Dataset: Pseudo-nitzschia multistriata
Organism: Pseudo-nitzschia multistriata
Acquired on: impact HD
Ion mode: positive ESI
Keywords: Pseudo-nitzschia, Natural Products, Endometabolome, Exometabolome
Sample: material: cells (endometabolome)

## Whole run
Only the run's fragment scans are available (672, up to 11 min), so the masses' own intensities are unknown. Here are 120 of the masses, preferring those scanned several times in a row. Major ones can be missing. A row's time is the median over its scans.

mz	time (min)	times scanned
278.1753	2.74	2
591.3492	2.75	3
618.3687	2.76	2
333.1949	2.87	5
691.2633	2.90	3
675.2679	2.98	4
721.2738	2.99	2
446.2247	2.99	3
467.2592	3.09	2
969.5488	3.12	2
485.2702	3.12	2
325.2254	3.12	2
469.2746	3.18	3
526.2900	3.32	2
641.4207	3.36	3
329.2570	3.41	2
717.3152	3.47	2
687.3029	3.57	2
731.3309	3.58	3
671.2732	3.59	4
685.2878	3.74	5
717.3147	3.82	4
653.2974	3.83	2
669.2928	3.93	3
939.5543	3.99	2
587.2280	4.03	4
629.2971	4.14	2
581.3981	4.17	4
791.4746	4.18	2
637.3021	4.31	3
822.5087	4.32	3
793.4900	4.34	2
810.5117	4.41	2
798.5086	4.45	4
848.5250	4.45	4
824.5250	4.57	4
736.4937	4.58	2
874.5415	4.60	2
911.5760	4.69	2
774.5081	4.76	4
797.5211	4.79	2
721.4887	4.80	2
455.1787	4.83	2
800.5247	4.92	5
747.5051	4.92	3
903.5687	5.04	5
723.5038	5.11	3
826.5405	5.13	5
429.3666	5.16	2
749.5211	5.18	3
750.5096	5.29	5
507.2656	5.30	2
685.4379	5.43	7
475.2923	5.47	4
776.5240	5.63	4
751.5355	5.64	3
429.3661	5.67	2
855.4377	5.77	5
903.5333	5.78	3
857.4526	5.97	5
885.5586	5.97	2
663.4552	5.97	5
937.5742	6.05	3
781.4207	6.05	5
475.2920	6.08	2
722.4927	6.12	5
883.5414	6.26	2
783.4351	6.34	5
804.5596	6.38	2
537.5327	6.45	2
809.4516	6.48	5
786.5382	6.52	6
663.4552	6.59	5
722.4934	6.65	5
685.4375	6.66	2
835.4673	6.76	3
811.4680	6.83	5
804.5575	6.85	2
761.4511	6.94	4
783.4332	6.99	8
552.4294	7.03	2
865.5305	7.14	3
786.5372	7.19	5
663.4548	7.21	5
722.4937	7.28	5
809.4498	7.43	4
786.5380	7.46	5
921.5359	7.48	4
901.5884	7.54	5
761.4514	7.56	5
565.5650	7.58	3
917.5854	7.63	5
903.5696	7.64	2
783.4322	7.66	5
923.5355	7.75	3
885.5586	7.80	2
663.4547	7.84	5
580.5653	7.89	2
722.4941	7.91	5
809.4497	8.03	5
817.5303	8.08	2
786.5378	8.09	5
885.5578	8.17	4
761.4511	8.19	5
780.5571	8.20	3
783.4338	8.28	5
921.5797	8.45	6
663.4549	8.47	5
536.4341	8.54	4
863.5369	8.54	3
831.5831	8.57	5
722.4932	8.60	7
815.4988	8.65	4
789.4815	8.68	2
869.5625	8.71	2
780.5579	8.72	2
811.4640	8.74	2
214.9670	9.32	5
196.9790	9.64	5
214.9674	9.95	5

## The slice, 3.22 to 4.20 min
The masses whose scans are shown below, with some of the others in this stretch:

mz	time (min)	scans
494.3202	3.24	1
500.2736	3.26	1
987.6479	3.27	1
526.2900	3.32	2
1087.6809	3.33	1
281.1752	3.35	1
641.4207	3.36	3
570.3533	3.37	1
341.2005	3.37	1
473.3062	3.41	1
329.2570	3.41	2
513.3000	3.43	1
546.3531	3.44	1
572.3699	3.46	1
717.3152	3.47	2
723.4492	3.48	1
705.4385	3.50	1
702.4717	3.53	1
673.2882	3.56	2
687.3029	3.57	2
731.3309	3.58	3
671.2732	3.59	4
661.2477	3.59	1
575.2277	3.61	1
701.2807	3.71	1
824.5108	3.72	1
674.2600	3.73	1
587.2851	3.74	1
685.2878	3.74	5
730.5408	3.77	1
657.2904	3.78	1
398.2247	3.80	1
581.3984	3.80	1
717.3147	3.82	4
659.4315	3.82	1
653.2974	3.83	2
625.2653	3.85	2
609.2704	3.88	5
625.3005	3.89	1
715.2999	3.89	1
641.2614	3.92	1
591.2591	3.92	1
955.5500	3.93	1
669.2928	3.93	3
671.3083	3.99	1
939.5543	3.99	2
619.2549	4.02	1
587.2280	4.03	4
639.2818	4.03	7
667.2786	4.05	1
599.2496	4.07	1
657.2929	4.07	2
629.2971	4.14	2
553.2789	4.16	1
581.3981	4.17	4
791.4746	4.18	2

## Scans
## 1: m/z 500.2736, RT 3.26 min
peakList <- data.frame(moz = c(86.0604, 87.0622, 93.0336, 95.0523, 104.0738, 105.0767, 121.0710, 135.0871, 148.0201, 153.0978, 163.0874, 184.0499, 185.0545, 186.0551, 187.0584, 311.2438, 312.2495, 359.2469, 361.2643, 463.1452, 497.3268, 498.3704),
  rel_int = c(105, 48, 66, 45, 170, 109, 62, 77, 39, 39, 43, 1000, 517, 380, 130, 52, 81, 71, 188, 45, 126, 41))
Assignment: By mass alone: 93.0336 C6H5O+, 86.0604 C4H8NO+.

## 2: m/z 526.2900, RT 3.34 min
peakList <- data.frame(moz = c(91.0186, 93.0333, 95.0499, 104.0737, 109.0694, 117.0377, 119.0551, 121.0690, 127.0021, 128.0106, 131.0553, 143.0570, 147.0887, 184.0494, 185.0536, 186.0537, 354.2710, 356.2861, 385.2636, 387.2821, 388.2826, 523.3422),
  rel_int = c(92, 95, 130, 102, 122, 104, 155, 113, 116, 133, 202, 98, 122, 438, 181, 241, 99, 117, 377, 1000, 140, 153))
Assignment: By mass alone: 127.0021 C5H3O4+, 93.0333 C6H5O+.

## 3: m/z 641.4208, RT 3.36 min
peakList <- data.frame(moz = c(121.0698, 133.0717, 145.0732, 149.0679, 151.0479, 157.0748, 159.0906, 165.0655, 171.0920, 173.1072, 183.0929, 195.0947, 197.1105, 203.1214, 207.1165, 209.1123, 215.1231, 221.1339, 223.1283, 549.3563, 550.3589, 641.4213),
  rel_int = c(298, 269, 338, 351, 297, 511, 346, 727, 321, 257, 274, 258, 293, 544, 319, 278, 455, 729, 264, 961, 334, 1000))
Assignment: By mass alone: 173.1072 C11H13N2+, 171.0920 C11H11N2+, 165.0655 C8H9N2O2+.

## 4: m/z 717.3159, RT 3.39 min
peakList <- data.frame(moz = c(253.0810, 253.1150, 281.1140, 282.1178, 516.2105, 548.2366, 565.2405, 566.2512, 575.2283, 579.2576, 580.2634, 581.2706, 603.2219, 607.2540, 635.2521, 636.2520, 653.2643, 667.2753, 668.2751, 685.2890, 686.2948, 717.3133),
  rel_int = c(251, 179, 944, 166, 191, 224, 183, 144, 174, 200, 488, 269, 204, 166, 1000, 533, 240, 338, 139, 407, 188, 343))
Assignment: Tentative formulas, best first: C39H49N4O5S2+, score 0.75. If right, neutral C39H48N4O5S2, [M+H]+. Assuming C39H49N4O5S2+: fragment formulas: 685.2890 C38H45N4O4S2+, 667.2753 C38H43N4O3S2+, 580.2634 C35H38N3O3S+, 575.2283 C34H39O4S2+, 566.2512 C31H40N3O3S2+, 548.2366 C34H34N3O2S+, 253.1150 C8H21N4OS2+, 253.0810 C11H13N2O5+. Losses from the precursor: CH4O to 685.2890.

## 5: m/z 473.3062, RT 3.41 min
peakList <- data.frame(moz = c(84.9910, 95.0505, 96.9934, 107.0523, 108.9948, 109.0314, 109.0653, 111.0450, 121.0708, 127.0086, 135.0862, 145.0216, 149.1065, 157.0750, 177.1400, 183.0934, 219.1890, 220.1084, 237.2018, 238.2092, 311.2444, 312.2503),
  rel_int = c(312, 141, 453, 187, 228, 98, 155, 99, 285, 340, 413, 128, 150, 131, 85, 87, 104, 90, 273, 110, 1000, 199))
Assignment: By mass alone: 109.0653 C7H9O+.

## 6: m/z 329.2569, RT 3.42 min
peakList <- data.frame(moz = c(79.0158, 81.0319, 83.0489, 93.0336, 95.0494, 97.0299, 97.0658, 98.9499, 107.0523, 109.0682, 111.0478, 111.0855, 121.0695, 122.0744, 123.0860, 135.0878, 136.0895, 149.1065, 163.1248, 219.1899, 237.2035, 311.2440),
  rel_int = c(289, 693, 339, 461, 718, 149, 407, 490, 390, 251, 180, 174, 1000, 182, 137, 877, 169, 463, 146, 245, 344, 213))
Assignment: By mass alone: 95.0494 C6H7O+, 93.0336 C6H5O+, 83.0489 C5H7O+.

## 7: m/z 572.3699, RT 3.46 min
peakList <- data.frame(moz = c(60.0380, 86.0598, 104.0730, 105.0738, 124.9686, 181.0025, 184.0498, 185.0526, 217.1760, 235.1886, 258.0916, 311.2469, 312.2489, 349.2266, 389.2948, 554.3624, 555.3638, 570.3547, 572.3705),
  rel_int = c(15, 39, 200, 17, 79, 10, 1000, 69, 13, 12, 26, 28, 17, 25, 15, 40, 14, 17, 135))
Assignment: Tentative formulas, best first: C28H56NNaO7P+, score 0.80. If right, neutral C28H56NO7P, [M+Na]+.

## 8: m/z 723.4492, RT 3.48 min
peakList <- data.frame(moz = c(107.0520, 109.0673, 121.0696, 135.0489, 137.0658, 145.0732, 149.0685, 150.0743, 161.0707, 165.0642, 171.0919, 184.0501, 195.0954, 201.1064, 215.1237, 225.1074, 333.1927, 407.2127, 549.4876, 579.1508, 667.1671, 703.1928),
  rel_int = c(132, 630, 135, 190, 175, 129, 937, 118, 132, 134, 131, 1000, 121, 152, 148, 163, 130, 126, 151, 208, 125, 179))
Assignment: By mass alone: 171.0919 C11H11N2+.

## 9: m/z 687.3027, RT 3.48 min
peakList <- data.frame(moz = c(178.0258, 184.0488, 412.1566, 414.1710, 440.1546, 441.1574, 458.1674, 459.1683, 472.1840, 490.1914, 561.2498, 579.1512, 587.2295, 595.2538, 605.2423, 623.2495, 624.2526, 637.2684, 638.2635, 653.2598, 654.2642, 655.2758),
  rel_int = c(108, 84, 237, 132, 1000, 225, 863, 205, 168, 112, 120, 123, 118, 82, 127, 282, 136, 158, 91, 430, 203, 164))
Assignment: Best ion formula, uncertain: C37H43N4O9+. This scan alone may not settle the call. Confidence 0.69.
Assigned peaks: 178.0258 C9H6O4+•; 414.1710 C26H24NO4+; 440.1546 C18H24N4O9+•; 458.1674 C23H26N2O8+•; 472.1840 C24H28N2O8+•; 595.2538 C34H35N4O6+ loss of C3H8O3; 623.2495 C35H35N4O7+; 653.2598 C36H37N4O8+; 655.2758 C36H39N4O8+ loss of CH4O

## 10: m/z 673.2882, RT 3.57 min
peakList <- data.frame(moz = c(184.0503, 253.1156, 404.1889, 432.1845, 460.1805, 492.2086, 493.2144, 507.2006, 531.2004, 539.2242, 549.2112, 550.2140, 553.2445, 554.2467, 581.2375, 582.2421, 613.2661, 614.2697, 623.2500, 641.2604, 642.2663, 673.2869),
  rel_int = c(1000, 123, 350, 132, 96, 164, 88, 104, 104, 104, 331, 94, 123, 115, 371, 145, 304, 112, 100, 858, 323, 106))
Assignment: C36H41N4O9+; most likely C36H40N4O9 as [M+H]+. No structure assigned. Confidence 0.82.
Assigned peaks: 492.2086 C34H26N3O+; 507.2006 C29H31O8+; 531.2004 C31H31O8+; 549.2112 C31H33O9+; 613.2661 C34H37N4O7+ loss of C2H4O2; 623.2500 C35H35N4O7+; 641.2604 C35H37N4O8+ loss of CH4O; 673.2869 C36H41N4O9+ (precursor)

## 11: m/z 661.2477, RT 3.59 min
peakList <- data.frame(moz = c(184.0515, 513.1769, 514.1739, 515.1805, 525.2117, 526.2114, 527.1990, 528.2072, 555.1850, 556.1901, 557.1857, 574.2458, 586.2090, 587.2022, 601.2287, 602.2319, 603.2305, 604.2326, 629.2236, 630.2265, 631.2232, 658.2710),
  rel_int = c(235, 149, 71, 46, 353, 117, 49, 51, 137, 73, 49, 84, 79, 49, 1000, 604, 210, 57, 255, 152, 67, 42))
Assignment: Best ion formula, uncertain: C31H42NaO14+. This scan alone may not settle the call. Confidence 0.82.
Assigned peaks: 525.2117 C29H33O9+; 601.2287 C31H37O12+; 602.2319 C29H39NaO12+•; 630.2265 C30H39NaO13+•

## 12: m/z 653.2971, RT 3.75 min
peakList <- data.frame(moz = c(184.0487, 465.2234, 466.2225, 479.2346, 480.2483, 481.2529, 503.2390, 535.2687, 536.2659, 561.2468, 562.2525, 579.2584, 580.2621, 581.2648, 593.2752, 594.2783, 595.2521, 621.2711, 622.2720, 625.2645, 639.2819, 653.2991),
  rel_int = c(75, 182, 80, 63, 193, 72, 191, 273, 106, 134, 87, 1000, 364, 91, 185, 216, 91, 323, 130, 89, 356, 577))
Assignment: C37H41N4O7+; most likely C37H40N4O7 as [M+H]+. No structure assigned. Confidence 0.74.
Assigned peaks: 466.2225 C27H32NO6+; 480.2483 C27H34N3O5+; 536.2659 C31H38NO7+; 561.2468 C31H35N3O7+•; 579.2584 C34H35N4O5+ loss of C3H6O2; 593.2752 C35H37N4O5+ loss of C2H4O2; 621.2711 C36H37N4O6+ loss of CH4O; 625.2645 C35H37N4O7+ loss of C2H4; 639.2819 C36H39N4O7+ loss of CH2; 653.2991 C37H41N4O7+ (precursor)
Chance of each structure for C37H40N4O7 [M+H]+: C=Cc1c2[nH]c(c1C)C=C1N=C(C(=C(O)C(=O)OC)C3=NC(=CC4=NC(=C2)C(C)=C4CC)C(C)=C3C(=O)OC)C(CCC(=O)OC)C1C 0.12; none of these 0.88

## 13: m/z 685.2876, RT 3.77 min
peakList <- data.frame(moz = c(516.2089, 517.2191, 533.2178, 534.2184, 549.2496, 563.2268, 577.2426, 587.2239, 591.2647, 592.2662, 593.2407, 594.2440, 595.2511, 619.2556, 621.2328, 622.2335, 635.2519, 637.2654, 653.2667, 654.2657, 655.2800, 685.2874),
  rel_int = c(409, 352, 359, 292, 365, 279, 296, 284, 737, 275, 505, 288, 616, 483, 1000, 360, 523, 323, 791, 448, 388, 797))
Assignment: C37H41N4O9+; most likely C37H40N4O9 as [M+H]+. No structure assigned. This scan alone may not settle the call. Confidence 0.73.
Assigned peaks: 516.2089 C26H32N2O9+•; 517.2191 C26H33N2O9+; 534.2184 C36H28N3O2+; 563.2268 C32H35O9+; 594.2440 C31H36N3O9+ loss of C6H5N; 595.2511 C31H37N3O9+•; 619.2556 C36H35N4O6+; 621.2328 C35H33N4O7+; 635.2519 C36H35N4O7+; 637.2654 C36H37N4O7+ loss of CH4O2; 685.2874 C37H41N4O9+ (precursor)

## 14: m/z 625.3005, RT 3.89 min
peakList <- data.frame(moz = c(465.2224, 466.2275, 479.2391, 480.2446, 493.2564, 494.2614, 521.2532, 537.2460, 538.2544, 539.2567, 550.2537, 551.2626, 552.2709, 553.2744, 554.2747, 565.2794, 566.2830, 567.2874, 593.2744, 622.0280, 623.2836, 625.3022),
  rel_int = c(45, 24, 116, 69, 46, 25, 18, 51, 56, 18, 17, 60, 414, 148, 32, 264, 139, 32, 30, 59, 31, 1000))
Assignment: Best ion formula, uncertain: C36H41N4O6+. This scan alone may not settle the call.

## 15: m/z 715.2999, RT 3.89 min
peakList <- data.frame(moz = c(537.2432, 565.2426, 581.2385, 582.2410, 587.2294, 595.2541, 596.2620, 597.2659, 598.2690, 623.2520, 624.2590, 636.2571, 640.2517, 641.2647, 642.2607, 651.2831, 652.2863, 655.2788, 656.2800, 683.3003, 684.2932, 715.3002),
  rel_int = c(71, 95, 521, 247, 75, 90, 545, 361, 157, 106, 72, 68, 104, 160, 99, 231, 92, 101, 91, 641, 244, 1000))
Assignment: Losses from the precursor: C2H4O2 to 655.2788, CH2O2 + H2O to 651.2831.

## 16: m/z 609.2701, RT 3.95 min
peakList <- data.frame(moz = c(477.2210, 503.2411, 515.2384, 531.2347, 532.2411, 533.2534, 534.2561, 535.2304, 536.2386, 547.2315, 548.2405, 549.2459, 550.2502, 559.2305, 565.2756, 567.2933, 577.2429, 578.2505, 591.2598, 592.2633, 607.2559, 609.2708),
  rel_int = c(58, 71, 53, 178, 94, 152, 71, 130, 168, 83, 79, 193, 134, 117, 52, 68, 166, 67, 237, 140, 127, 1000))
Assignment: Best ion formula, uncertain: C34H41O10+.

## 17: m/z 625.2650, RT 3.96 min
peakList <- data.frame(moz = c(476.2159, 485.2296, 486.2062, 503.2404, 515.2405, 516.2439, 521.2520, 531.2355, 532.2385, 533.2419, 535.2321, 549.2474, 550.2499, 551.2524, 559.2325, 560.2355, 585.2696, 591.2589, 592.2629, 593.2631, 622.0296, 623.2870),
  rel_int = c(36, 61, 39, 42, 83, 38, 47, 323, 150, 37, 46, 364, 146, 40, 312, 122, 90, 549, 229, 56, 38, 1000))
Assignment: Best ion formula, uncertain: C35H37N4O7+. This scan alone may not settle the call.

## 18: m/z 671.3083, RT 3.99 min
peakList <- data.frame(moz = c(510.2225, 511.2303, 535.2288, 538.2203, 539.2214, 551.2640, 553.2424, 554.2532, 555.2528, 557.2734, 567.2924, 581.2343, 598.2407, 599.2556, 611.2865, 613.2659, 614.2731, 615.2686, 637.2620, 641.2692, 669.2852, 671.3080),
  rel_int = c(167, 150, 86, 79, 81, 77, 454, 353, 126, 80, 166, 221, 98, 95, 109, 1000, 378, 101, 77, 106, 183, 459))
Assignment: Best ion formula, uncertain: C37H43N4O8+. This scan alone may not settle the call. Confidence 0.80.
Assigned peaks: 510.2225 C27H32N3O7+; 511.2303 C27H33N3O7+•; 553.2424 C29H35N3O8+•; 554.2532 C34H36NO6+; 555.2528 C36H33N3O3+•; 611.2865 C35H39N4O6+ loss of C2H4O2; 613.2659 C34H37N4O7+ loss of C3H6O; 671.3080 C37H43N4O8+ (precursor)

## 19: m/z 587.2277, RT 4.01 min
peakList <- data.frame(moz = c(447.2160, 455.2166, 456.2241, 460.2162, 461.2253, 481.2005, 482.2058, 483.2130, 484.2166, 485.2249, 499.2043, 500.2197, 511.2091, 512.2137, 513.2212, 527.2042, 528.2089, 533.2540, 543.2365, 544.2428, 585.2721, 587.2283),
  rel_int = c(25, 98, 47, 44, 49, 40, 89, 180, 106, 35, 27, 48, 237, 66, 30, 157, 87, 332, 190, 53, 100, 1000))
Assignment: Losses from the precursor: CO2 to 543.2365, C2H4O2 to 527.2042.

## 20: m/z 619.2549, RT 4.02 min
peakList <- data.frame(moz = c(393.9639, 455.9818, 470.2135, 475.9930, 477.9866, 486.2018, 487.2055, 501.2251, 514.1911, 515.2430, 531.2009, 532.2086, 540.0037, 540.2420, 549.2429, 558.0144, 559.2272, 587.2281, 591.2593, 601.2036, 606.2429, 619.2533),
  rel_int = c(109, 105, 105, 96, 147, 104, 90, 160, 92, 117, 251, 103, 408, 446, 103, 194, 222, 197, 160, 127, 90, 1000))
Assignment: Losses from the precursor: CO to 591.2593, CH4O to 587.2281.

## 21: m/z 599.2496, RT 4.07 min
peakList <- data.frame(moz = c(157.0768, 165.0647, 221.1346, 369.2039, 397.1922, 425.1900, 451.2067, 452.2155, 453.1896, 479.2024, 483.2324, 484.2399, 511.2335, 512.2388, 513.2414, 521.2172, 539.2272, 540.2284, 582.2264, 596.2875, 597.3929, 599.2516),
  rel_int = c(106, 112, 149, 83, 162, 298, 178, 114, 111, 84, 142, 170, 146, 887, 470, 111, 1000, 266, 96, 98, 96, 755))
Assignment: Losses from the precursor: C2H4O2 to 539.2272, C6H10O4 to 453.1896.

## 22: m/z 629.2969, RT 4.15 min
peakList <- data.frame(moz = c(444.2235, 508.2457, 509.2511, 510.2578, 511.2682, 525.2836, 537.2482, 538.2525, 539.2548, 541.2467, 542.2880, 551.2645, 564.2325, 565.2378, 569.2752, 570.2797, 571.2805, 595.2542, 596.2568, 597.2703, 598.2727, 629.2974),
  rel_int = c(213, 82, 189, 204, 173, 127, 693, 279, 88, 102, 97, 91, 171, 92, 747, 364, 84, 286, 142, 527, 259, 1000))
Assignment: Losses from the precursor: CH4O to 597.2703, C2H4O2 to 569.2752.

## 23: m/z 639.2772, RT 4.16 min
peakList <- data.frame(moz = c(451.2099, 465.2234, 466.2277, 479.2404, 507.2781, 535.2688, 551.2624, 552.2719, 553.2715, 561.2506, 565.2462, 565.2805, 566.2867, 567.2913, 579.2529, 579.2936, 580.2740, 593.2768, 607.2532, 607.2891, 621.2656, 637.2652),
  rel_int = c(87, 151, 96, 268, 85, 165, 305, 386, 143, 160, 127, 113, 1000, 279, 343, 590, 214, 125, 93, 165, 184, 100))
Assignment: Formula only (level 4): C28H38F3N8O4P, [M+H]+.
Assigned peaks: 561.2506 C25H35FN8O4P+ loss of C3H4F2; 579.2529 C26H36F2N7O4P+•; 607.2532 C27H35F3N8O3P+ loss of CH4O; 621.2656 C28H37F3N8O3P+ loss of H2O

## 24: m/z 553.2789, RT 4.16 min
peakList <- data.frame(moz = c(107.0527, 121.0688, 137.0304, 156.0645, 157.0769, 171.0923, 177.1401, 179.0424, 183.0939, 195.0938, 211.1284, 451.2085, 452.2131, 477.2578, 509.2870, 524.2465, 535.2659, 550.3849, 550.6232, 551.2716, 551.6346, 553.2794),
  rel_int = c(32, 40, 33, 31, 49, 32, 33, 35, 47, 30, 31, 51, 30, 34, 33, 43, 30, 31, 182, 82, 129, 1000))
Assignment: Best ion formula, uncertain: C30H42NaO8+. This scan alone may not settle the call.

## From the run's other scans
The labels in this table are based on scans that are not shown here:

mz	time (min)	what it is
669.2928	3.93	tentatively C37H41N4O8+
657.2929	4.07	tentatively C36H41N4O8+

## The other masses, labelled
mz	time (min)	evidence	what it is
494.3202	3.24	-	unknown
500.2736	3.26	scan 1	unknown
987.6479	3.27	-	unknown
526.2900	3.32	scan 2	unknown
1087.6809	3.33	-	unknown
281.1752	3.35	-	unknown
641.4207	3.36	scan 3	unknown
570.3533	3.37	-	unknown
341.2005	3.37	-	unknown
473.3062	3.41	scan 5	unknown
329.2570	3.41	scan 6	unknown
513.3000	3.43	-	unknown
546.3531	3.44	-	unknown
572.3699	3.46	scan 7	unknown
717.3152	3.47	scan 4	unknown
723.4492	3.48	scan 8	unknown
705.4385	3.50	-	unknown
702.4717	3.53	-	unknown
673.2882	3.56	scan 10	probably C36H40N4O9 [M+H]+
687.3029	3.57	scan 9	tentatively C37H43N4O9+
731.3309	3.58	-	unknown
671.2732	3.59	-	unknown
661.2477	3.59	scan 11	tentatively C31H42NaO14+
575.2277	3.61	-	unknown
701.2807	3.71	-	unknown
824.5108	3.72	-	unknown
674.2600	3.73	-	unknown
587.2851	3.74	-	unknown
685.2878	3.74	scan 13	probably C37H40N4O9 [M+H]+
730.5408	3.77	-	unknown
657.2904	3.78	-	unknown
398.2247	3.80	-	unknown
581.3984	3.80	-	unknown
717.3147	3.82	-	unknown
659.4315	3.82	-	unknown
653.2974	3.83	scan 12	probably C37H40N4O7 [M+H]+
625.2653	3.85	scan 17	tentatively C35H37N4O7+
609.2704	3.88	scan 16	tentatively C34H41O10+
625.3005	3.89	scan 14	tentatively C36H41N4O6+
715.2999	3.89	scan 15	unknown
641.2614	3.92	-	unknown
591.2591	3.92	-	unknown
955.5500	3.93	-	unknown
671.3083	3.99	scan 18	tentatively C37H43N4O8+
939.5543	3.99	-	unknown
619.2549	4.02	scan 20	unknown
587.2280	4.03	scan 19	unknown
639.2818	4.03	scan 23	probably C28H38F3N8O4P [M+H]+
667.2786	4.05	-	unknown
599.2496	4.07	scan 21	unknown
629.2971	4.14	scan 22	unknown
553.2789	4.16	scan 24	tentatively C30H42NaO8+
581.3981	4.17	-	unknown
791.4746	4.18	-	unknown